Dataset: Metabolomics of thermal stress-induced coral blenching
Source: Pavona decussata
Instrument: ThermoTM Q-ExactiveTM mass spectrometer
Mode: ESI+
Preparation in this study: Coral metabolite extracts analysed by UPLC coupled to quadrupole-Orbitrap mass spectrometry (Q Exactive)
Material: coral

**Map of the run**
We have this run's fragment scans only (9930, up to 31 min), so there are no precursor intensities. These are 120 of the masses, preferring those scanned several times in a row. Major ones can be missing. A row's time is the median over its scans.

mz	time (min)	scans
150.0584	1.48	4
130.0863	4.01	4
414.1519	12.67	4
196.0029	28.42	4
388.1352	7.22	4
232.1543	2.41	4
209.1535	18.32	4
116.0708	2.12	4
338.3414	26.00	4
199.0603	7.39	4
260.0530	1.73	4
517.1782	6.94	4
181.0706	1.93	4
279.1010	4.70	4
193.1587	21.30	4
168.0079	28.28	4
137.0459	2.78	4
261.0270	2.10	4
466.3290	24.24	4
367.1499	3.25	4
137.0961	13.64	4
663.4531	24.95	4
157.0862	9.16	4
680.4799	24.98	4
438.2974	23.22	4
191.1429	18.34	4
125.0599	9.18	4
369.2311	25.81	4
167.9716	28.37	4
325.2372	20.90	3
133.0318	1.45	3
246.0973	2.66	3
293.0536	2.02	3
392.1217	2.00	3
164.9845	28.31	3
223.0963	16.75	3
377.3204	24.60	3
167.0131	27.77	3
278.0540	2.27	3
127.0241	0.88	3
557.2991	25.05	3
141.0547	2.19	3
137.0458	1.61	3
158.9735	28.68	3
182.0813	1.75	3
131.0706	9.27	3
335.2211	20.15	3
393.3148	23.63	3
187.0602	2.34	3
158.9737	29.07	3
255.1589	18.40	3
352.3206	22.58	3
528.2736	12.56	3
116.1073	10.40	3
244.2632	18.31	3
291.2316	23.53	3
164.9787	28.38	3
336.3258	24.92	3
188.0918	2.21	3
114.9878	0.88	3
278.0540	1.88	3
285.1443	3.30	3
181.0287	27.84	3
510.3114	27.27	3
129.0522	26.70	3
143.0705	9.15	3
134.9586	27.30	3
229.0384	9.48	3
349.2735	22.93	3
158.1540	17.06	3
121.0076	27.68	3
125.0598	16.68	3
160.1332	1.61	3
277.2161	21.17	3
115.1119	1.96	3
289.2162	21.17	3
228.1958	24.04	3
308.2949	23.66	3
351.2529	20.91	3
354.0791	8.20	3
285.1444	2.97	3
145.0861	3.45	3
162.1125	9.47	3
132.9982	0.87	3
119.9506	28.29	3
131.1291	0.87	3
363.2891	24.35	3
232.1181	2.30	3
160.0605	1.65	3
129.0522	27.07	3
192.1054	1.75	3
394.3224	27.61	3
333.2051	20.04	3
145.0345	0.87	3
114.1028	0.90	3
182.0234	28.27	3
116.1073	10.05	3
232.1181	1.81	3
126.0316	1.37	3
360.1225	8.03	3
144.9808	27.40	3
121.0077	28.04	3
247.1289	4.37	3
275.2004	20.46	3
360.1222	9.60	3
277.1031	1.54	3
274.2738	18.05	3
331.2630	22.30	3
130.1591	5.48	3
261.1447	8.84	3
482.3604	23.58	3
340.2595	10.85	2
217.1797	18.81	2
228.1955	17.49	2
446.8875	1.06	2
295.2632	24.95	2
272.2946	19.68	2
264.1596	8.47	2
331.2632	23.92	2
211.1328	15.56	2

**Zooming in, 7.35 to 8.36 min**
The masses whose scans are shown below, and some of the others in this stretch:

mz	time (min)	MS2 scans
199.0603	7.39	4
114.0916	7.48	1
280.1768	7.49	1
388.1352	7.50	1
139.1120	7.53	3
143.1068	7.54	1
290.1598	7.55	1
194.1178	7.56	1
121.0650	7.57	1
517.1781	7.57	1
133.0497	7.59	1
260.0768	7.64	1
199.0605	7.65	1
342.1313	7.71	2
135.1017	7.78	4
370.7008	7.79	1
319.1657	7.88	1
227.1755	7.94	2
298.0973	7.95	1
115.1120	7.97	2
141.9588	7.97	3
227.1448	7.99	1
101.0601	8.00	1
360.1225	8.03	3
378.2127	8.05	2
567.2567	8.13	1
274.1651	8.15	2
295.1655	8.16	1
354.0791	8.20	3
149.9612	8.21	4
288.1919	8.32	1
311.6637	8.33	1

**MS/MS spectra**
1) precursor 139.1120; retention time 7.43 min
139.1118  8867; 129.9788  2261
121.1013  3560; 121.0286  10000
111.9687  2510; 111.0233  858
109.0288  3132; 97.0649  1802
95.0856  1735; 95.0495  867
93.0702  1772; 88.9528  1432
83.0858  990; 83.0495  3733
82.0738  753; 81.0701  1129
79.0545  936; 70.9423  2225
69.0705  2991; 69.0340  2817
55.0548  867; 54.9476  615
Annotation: Composition C9H15O+; not identified further.

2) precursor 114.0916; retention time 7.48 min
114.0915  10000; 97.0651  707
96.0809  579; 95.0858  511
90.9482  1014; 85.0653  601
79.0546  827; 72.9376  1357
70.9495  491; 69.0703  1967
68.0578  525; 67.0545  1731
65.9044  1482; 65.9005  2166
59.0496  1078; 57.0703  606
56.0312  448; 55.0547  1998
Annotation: Ion C6H12NO+, likely [M+H]+ of C6H11NO; structure open. Estimated probability 0.78.
Peak formulas, by exact mass: 55.0547: C4H7+ loss of C2H5NO; 57.0703: C4H9+ loss of C2H3NO; 59.0496: C3H7O+ loss of C3H5N; 67.0545: C5H7+ loss of CH5NO; 69.0703: C5H9+ loss of CH3NO; 79.0546: C6H7+ loss of H2O + NH3; 85.0653: C5H9O+ loss of CH3N; 96.0809: C6H10N+ loss of H2O; 97.0651: C6H9O+ loss of NH3; 114.0915: C6H12NO+ precursor
Structure candidates, most likely first: Caprolactam, OC1=NCCCCC1 as [M+H]+: 0.13; Leucine, CC(C)CC(N)C(=O)O as [M+H-H2O]+: 0.09; Cyclohexanone oxime, ON=C1CCCCC1 as [M+H]+: 0.03; not listed: 0.75

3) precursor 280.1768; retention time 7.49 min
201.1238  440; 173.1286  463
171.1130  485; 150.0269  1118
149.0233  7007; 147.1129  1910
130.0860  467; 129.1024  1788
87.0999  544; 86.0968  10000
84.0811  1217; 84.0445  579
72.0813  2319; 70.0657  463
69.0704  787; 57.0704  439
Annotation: Fragments with one fitting formula: 147.1129 C6H15N2O2+, 129.1024 C6H13N2O+, 86.0968 C5H12N+, 84.0811 C5H10N+, 72.0813 C4H10N+, 69.0704 C5H9+.

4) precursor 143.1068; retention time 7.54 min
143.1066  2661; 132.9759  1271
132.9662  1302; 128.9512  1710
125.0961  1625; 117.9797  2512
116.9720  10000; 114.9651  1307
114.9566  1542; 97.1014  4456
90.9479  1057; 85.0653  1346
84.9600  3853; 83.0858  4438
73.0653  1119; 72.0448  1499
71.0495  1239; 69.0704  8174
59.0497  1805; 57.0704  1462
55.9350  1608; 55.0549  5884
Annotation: Ion C8H15O2+, likely [M+H]+ of C8H14O2; structure open. Estimated probability 0.92.
Peak formulas, by exact mass: 55.0549: C4H7+ loss of C4H8O2; 57.0704: C4H9+ loss of C4H6O2; 59.0497: C3H7O+ loss of C5H8O; 69.0704: C5H9+ loss of C3H6O2; 71.0495: C4H7O+ loss of C4H8O; 73.0653: C4H9O+ loss of C4H6O; 83.0858: C6H11+ loss of C2H4O2; 85.0653: C5H9O+ loss of C3H6O; 97.1014: C7H13+ loss of CH2O2; 125.0961: C8H13O+ loss of H2O; 143.1066: C8H15O2+ precursor

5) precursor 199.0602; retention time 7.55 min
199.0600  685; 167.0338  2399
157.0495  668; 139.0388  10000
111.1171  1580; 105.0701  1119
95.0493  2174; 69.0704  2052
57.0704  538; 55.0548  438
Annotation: Ion C9H11O5+, likely [M+H]+ of C9H10O5; structure open. Estimated probability 0.89.
Peak formulas, by exact mass: 55.0548: C4H7+; 69.0704: C5H9+; 95.0493: C6H7O+; 139.0388: C7H7O3+ loss of C2H4O2; 157.0495: C7H9O4+ loss of C2H2O; 167.0338: C8H7O4+ loss of CH4O; 199.0600: C9H11O5+ precursor

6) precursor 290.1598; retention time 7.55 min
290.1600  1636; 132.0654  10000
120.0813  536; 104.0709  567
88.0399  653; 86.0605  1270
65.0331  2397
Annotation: Tentative composition C13H24NO6+. Estimated probability 0.55.
Peak formulas, by exact mass: 86.0605: C4H8NO+; 88.0399: C3H6NO2+; 104.0709: C4H10NO2+; 120.0813: C8H10N+; 132.0654: C5H10NO3+; 290.1600: C13H24NO6+ precursor

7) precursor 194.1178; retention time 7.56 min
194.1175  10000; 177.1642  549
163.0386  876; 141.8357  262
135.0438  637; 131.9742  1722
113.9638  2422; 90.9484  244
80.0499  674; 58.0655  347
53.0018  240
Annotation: Ion C11H16NO2+, likely [M+H]+ of C11H15NO2; structure open.

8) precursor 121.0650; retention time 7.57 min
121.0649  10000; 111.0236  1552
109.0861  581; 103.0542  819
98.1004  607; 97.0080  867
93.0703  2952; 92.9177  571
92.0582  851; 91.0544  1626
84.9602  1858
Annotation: Composition C8H9O+; not identified further.

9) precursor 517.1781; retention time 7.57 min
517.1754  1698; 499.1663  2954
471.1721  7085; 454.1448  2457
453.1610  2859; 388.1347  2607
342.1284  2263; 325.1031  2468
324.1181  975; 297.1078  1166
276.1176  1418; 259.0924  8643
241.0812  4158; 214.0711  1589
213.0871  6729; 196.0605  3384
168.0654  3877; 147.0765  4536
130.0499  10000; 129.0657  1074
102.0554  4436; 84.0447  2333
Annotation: Tentative composition C20H29N4O12+. Estimated probability 0.80. Likely class: Carboxylic acids and derivatives.
Peak formulas, by exact mass: 84.0447: C4H6NO+; 102.0554: C4H8NO2+; 129.0657: C5H9N2O2+; 130.0499: C5H8NO3+; 147.0765: C5H11N2O3+; 168.0654: C8H10NO3+; 196.0605: C9H10NO4+; 213.0871: C9H13N2O4+; 214.0711: C9H12NO5+; 259.0924: C10H15N2O6+; 297.1078: C13H17N2O6+; 325.1031: C14H17N2O7+; 388.1347: C15H22N3O9+; 453.1610: C19H25N4O9+ loss of CH2O2 + H2O; 454.1448: C19H24N3O10+ loss of CH5NO2; 471.1721: C19H27N4O10+ loss of CH2O2; 499.1663: C20H27N4O11+ loss of H2O; 517.1754: C20H29N4O12+ precursor

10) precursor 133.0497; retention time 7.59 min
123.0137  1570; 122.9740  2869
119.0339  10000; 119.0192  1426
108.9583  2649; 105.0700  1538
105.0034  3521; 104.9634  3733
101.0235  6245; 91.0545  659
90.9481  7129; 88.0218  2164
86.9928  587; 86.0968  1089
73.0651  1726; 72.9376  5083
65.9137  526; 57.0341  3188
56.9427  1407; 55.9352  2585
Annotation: Precursor loses CH4O to 101.0235. Fragments with one fitting formula: 101.0235 C4H5O3+, 73.0651 C4H9O+, 57.0341 C3H5O+.

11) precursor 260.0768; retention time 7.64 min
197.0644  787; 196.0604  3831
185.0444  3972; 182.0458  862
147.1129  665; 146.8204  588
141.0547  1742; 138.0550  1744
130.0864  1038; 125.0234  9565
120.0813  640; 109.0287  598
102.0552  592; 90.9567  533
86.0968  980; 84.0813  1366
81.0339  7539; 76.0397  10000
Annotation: Ion C10H14NO7+, likely [M+H]+ of C10H13NO7; structure open. Estimated probability 0.91. Likely class: Carboxylic acids and derivatives.
Peak formulas, by exact mass: 76.0397: C2H6NO2+; 81.0339: C5H5O+; 84.0813: C5H10N+; 102.0552: C4H8NO2+; 109.0287: C6H5O2+; 120.0813: C8H10N+; 125.0234: C6H5O3+; 130.0864: C6H12NO2+; 138.0550: C7H8NO2+; 141.0547: C7H9O3+; 182.0458: C8H8NO4+ loss of C2H6O3; 185.0444: C8H9O5+ loss of C2H5NO2; 196.0604: C9H10NO4+ loss of CH2O2 + H2O

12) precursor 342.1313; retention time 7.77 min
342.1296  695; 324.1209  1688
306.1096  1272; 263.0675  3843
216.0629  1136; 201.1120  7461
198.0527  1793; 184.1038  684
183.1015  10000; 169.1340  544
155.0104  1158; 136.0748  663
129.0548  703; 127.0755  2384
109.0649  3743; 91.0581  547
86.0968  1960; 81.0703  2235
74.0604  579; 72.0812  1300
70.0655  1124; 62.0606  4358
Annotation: Precursor loses H2O to 324.1209, 2 H2O to 306.1096, C2H8NO4P to 201.1120. Candidate ion formulas, none certain: C12H25NO8P+ 0.71; C17H21NNaO5+ 0.25. The first would be C12H24NO8P as [M+H]+. Under C12H25NO8P+: peaks explained: 324.1209 C12H23NO7P+, 306.1096 C12H21NO6P+, 263.0675 C10H16O6P+, 216.0629 C5H15NO6P+, 201.1120 C10H17O4+, 198.0527 C5H13NO5P+, 183.1015 C10H15O3+, 155.0104 C3H8O5P+, 129.0548 C6H9O3+, 127.0755 C7H11O2+, 109.0649 C7H9O+, 86.0968 C5H12N+, 81.0703 C6H9+, 74.0604 C3H8NO+, 72.0812 C4H10N+, 70.0655 C4H8N+, 62.0606 C2H8NO+.

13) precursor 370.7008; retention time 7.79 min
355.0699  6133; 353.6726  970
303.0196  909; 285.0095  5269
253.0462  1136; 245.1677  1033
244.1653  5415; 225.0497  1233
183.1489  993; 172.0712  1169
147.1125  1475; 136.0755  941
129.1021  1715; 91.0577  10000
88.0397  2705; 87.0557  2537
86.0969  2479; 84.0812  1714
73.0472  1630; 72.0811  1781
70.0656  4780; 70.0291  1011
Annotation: Fragments with one fitting formula: 147.1125 C6H15N2O2+, 88.0397 C3H6NO2+, 87.0557 C3H7N2O+, 86.0969 C5H12N+, 84.0812 C5H10N+, 72.0811 C4H10N+, 70.0656 C4H8N+, 70.0291 C3H4NO+.

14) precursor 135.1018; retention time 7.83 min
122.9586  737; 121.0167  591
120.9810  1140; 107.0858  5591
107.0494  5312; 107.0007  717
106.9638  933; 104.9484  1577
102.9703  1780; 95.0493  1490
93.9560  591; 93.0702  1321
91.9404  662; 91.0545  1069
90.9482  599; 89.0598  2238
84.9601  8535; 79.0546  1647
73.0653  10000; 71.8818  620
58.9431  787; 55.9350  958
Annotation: Ion C6H15O3+, likely [M+H]+ of C6H14O3; structure open. Some main peaks are unassigned, so the spectrum may be mixed.

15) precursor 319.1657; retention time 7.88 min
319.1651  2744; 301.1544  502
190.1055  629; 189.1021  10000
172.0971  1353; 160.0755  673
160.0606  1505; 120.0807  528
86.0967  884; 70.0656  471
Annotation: Candidate ion formulas, none certain: C17H23N2O4+ 0.89. The first would be C17H22N2O4 as [M+H]+. Under C17H23N2O4+: fragments: 301.1544 C17H21N2O3+, 189.1021 C11H13N2O+, 172.0971 C8H14NO3+, 160.0755 C10H10NO+, 160.0606 C6H10NO4+, 120.0807 C8H10N+, 86.0967 C5H12N+, 70.0656 C4H8N+.

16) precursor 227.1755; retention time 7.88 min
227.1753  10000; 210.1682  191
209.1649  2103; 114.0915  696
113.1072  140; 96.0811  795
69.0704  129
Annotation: Composition C12H23N2O2+; not identified further. Estimated probability 0.99.
Peak formulas, by exact mass: 69.0704: C5H9+; 96.0811: C6H10N+; 113.1072: C6H13N2+; 114.0915: C6H12NO+; 209.1649: C12H21N2O+ loss of H2O; 227.1753: C12H23N2O2+ precursor

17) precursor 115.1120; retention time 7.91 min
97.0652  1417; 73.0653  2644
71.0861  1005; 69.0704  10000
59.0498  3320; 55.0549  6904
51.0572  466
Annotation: Ion C7H15O+, likely [M+H]+ of C7H14O; structure open. Estimated probability 0.91. Likely class: Organooxygen compounds.
Peak formulas, by exact mass: 55.0549: C4H7+ loss of C3H8O; 59.0498: C3H7O+ loss of C4H8; 69.0704: C5H9+ loss of C2H6O; 71.0861: C5H11+ loss of C2H4O; 73.0653: C4H9O+ loss of C3H6

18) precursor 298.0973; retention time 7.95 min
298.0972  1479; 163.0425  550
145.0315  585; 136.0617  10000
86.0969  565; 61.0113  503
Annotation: C11H15N5O3S, seen as [M+H]+. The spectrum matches 5'-methylthioadenosine, CSCC1OC(n2cnc3c(N)ncnc32)C(O)C1O (MSI level 2). Stereochemistry is not determined. Belongs to Nucleosides, nucleotides, and analogues / 5-deoxyribonucleosides.
Peak formulas, by exact mass: 61.0113: C2H5S+; 136.0617: C5H6N5+ protonated adenine; 145.0315: C6H9O2S+; 163.0425: C6H11O3S+; 298.0972: C11H16N5O3S+ precursor

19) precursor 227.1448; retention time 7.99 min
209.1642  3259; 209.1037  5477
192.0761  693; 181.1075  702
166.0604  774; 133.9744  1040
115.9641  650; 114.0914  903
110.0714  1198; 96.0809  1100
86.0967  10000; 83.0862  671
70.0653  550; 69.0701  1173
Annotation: Fragments with one fitting formula: 83.0862 C6H11+, 69.0701 C5H9+.

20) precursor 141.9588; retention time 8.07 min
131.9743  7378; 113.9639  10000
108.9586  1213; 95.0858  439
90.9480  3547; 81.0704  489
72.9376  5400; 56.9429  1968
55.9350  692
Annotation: Likely inorganic or metal-containing ion. Estimated probability 0.80.

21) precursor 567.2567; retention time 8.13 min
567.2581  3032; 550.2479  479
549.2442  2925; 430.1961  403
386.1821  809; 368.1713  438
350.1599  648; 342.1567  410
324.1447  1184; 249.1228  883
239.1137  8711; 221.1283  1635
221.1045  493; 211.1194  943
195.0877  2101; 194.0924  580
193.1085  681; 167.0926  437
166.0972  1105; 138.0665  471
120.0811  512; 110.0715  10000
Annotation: Ion C28H35N6O7+, likely [M+H]+ of C28H34N6O7; structure open. Estimated probability 1.00. Likely class: Polypeptides.
Peak formulas, by exact mass: 110.0715: C5H8N3+; 120.0811: C8H10N+; 138.0665: C6H8N3O+; 166.0972: C8H12N3O+; 193.1085: C9H13N4O+; 194.0924: C9H12N3O2+; 195.0877: C8H11N4O2+; 211.1194: C9H15N4O2+; 221.1045: C10H13N4O2+; 221.1283: C12H17N2O2+; 324.1447: C16H22NO6+; 350.1599: C18H24NO6+; 386.1821: C19H24N5O4+; 567.2581: C28H35N6O7+ precursor
Structure candidates for C28H34N6O7 [M+H]+, most likely first: CC(O)C(NC(=O)C(N)Cc1cnc[nH]1)C(=O)NC(Cc1ccccc1)C(=O)NC(Cc1ccc(O)cc1)C(=O)O (in silico): 0.19; not listed: 0.81

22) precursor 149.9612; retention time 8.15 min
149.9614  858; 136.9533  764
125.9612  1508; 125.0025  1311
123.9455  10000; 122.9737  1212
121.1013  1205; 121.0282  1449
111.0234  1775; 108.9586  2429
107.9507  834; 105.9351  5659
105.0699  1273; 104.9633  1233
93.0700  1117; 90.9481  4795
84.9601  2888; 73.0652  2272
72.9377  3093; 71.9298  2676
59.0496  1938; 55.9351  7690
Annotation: Likely inorganic or metal-containing ion. Estimated probability 0.80.

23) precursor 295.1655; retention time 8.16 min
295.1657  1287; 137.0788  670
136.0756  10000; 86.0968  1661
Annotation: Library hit: H-Tyr-Leu-OH; C15H22N2O4; [M+H]+; CC(C)CC(NC(=O)C(N)Cc1ccc(O)cc1)C(=O)O. The spectrum does not separate it from H-Tyr-Ile-OH (CCC(C)C(NC(=O)C(N)Cc1ccc(O)cc1)C(=O)O). Class: Organic acids and derivatives > Carboxylic acids and derivatives.
Peak formulas, by exact mass: 86.0968: C5H12N+; 136.0756: C8H10NO+; 295.1657: C15H23N2O4+ precursor

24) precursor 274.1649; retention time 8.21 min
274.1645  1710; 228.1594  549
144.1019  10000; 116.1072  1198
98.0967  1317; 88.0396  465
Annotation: Best formula C13H23NO5 as [M+H]+; not identified further.
Peak formulas, by exact mass: 88.0396: C3H6NO2+; 98.0967: C6H12N+; 116.1072: C6H14NO+; 144.1019: C7H14NO2+; 228.1594: C12H22NO3+ loss of CH2O2; 274.1645: C13H24NO5+ precursor

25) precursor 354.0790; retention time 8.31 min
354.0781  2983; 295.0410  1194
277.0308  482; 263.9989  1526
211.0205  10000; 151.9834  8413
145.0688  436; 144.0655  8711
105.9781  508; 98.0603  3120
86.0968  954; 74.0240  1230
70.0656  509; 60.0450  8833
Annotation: Fragments with one fitting formula: 144.0655 C6H10NO3+, 98.0603 C5H8NO+, 86.0968 C5H12N+, 74.0240 C2H4NO2+, 70.0656 C4H8N+, 60.0450 C2H6NO+. Candidate ion formulas, none certain: C11H20N3O6S2+ 0.20.

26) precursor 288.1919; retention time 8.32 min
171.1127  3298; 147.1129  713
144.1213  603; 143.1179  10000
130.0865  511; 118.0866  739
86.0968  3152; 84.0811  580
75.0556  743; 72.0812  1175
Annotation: Ion C13H26N3O4+, likely [M+H]+ of C13H25N3O4; structure open. Estimated probability 0.97.
Peak formulas, by exact mass: 72.0812: C4H10N+; 75.0556: C2H7N2O+; 84.0811: C5H10N+; 86.0968: C5H12N+; 118.0866: C5H12NO2+; 130.0865: C6H12NO2+; 143.1179: C7H15N2O+; 147.1129: C6H15N2O2+; 171.1127: C8H15N2O2+
Structure candidates for C13H25N3O4 [M+H]+, most likely first: Gly-Ile-Val, CCC(C)C(NC(=O)CN)C(=O)NC(C(=O)O)C(C)C: 0.23; Gly-Leu-Val, CC(C)CC(NC(=O)CN)C(=O)NC(C(=O)O)C(C)C: 0.07; not listed: 0.70

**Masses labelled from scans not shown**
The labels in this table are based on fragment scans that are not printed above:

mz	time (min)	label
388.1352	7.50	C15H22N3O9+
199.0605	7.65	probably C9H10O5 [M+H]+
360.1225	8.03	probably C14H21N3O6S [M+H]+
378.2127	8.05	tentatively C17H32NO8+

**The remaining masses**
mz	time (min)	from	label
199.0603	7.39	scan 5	probably C9H10O5 [M+H]+
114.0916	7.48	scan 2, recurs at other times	probably C6H11NO [M+H]+ (perhaps background, or a peak's tail)
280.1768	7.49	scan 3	unknown
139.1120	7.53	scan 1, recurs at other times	probably C9H15O+ (perhaps background, or a peak's tail)
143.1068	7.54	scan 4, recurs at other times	probably C8H14O2 [M+H]+ (perhaps background, or a peak's tail)
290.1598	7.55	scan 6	tentatively C13H24NO6+
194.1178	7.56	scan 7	probably C11H15NO2 [M+H]+
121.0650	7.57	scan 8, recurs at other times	probably C8H9O+ (perhaps background, or a peak's tail)
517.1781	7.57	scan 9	tentatively C20H29N4O12+
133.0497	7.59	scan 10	unknown
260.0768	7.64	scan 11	probably C10H13NO7 [M+H]+
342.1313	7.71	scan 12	unknown
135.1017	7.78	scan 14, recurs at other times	probably C6H14O3 [M+H]+ (the spectrum may be mixed) (perhaps background, or a peak's tail)
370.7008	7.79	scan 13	unknown
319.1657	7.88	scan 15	unknown
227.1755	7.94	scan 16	C12H23N2O2+
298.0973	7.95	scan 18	putatively 5'-methylthioadenosine, C11H15N5O3S [M+H]+
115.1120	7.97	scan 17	probably C7H14O [M+H]+
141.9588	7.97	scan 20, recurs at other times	probably an inorganic or metal-containing ion (perhaps background, or a peak's tail)
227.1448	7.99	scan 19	unknown
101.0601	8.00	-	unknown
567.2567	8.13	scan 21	probably C28H34N6O7 [M+H]+
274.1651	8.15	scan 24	probably C13H23NO5 [M+H]+
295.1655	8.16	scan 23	putatively H-Tyr-Leu-OH or an isomer, C15H22N2O4 [M+H]+
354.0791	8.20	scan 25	unknown
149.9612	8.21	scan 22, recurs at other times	probably an inorganic or metal-containing ion (perhaps background, or a peak's tail)
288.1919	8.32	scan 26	probably C13H25N3O4 [M+H]+
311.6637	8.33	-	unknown